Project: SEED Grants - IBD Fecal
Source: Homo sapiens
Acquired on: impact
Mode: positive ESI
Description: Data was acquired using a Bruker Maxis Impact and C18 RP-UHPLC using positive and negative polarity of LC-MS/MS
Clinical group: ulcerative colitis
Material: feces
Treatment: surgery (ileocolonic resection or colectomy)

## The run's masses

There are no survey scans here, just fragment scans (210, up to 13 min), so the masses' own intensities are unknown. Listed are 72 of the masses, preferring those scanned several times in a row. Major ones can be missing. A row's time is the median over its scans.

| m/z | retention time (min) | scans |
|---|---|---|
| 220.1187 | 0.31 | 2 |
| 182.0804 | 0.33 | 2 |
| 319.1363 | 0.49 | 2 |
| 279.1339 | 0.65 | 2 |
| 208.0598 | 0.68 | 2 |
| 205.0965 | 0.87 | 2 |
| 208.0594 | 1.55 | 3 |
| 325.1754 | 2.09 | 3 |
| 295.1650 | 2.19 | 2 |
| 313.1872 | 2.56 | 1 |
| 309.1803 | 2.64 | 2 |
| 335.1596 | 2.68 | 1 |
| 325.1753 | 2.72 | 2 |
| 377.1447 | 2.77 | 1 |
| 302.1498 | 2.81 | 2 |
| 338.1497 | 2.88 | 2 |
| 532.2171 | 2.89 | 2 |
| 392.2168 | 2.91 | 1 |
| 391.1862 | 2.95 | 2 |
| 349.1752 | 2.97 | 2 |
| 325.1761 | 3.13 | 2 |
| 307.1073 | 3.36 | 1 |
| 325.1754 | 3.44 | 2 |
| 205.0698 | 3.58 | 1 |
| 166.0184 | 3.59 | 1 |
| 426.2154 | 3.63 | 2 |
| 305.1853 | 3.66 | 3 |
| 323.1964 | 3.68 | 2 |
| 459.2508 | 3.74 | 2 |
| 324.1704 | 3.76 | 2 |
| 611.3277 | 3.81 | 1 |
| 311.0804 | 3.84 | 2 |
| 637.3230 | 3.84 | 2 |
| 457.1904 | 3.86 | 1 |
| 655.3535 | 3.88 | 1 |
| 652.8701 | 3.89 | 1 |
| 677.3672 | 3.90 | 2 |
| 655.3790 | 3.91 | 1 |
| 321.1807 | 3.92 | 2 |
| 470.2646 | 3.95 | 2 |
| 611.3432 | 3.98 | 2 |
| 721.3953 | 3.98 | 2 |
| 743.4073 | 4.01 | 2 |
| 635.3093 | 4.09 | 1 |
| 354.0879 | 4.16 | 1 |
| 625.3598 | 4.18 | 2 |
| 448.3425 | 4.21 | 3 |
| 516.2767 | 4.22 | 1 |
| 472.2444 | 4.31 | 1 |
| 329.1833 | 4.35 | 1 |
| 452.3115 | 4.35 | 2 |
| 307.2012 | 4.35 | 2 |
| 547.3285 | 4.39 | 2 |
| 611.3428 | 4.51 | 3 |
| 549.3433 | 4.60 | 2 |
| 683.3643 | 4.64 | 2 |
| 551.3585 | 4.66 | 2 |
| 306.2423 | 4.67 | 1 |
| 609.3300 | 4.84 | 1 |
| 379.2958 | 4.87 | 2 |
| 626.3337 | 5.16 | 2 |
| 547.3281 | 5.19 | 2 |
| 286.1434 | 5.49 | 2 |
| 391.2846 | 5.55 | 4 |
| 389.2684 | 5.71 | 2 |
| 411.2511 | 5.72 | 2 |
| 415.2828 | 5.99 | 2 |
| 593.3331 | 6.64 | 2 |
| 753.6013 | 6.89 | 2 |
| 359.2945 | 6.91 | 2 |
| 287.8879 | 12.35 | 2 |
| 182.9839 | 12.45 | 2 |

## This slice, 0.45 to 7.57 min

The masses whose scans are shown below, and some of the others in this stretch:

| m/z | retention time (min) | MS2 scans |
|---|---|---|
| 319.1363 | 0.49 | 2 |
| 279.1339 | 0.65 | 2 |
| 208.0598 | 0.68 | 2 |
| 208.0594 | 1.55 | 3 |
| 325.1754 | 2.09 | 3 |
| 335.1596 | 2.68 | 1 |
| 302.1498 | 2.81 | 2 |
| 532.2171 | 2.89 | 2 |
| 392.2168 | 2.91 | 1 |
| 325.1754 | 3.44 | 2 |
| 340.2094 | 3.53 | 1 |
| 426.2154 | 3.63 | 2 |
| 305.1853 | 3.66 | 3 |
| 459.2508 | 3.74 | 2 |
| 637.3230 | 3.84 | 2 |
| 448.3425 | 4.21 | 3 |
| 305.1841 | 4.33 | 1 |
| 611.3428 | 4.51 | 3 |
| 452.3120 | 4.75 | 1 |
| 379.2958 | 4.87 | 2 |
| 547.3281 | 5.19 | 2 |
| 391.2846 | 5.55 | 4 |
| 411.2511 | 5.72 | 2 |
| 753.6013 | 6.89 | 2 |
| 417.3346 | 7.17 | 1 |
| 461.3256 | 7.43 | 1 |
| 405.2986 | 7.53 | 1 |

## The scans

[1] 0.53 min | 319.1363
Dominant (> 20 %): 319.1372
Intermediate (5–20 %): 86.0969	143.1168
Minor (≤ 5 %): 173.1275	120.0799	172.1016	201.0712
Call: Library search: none. No confident formula. Fragments with one fitting formula: 143.1168 C7H15N2O+, 120.0799 C8H10N+. Commonly read as 120.0799 (phenylalanine immonium), though other structures fit.

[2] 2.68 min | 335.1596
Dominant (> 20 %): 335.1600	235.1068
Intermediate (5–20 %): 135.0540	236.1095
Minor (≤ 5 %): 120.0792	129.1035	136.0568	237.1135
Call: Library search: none. Formula candidates: C17H23N2O5+ 0.65. If right, neutral C17H22N2O5, [M+H]+. Assuming C17H23N2O5+: fragment formulas: 235.1068 C12H15N2O3+, 135.0540 C7H7N2O+.

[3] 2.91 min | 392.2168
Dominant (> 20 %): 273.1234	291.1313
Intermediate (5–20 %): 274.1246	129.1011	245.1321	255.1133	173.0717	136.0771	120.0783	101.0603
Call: Ion formula probably C20H30N3O5+.
Assigned peaks:
- m/z 291.1313 C15H19N2O4+
- m/z 273.1234 C18H15N3+•
- m/z 129.1011 C6H13N2O+

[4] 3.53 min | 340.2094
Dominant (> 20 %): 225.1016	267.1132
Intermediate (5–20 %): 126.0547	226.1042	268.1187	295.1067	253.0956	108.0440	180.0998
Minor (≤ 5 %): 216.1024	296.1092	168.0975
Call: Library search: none. No confident formula. Fragments with one fitting formula: 126.0547 C6H8NO2+, 108.0440 C6H6NO+.

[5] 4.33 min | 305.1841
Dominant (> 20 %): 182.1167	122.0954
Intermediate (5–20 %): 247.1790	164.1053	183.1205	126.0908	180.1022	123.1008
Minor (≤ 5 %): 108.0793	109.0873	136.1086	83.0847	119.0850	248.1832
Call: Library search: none. No confident formula. Fragments with one fitting formula: 126.0908 C7H12NO+, 122.0954 C8H12N+.

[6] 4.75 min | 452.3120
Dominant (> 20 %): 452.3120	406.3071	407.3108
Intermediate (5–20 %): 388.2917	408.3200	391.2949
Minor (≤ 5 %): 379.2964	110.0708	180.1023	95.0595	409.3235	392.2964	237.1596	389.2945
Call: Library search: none. Formula candidates: C22H47NO6P+ 0.18. Neutral losses: CO2 to 408.3200.

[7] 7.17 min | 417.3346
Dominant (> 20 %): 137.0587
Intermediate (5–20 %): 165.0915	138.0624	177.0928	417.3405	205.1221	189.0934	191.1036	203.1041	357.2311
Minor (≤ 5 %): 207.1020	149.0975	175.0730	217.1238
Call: Ion formula probably C27H45O3+. This spectrum alone may not be enough to confirm it.
Assigned peaks:
- m/z 137.0587 C8H9O2+

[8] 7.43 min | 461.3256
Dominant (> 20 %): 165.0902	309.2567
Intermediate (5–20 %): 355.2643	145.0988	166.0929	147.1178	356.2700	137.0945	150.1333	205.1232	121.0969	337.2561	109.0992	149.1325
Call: Ion formula probably C28H45O5+. This spectrum alone may not be enough to confirm it.
Assigned peaks:
- m/z 309.2567 C23H33+
- m/z 165.0902 C10H13O2+
- m/z 137.0945 C9H13O+

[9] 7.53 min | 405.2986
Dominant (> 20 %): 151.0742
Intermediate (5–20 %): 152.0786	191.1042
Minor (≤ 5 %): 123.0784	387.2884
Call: [M+H]+ of C25H40O4; probably 11'-Carboxy-gamma-chromanol, Cc1c(O)cc2c(c1C)OC(C)(CCCC(C)CCCC(C)CCC(=O)O)CC2 or a near isomer. Class: Prenol lipids.
Assigned peaks:
- m/z 151.0742 C9H11O2+

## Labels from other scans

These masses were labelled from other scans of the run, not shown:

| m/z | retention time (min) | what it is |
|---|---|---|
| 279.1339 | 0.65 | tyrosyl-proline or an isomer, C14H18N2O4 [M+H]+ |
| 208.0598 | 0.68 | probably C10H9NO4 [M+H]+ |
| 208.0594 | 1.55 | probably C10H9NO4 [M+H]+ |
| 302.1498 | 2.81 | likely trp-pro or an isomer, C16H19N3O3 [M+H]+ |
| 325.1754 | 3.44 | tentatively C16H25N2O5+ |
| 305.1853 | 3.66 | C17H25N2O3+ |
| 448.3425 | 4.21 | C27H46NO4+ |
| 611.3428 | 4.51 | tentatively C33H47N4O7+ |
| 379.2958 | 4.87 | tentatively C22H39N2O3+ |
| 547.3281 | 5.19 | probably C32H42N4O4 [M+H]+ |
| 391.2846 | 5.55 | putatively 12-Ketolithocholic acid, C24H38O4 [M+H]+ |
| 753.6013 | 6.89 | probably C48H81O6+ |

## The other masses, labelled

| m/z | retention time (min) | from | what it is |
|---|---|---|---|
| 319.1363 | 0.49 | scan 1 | unassigned |
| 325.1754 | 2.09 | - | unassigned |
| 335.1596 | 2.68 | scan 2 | unassigned |
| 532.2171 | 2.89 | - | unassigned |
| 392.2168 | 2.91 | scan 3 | tentatively C20H30N3O5+ |
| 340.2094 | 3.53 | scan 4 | unassigned |
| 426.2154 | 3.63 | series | likely an ethoxylated polymer, one of a series 44.026 Da apart in neutral mass |
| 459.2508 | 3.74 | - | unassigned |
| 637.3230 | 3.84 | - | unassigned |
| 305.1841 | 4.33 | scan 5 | unassigned |
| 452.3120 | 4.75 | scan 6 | unassigned |
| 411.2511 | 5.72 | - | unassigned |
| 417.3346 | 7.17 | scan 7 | tentatively C27H45O3+ |
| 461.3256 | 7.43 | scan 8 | tentatively C28H45O5+ |
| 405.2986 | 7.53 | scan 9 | likely 11'-Carboxy-gamma-chromanol or an isomer, C25H40O4 [M+H]+ |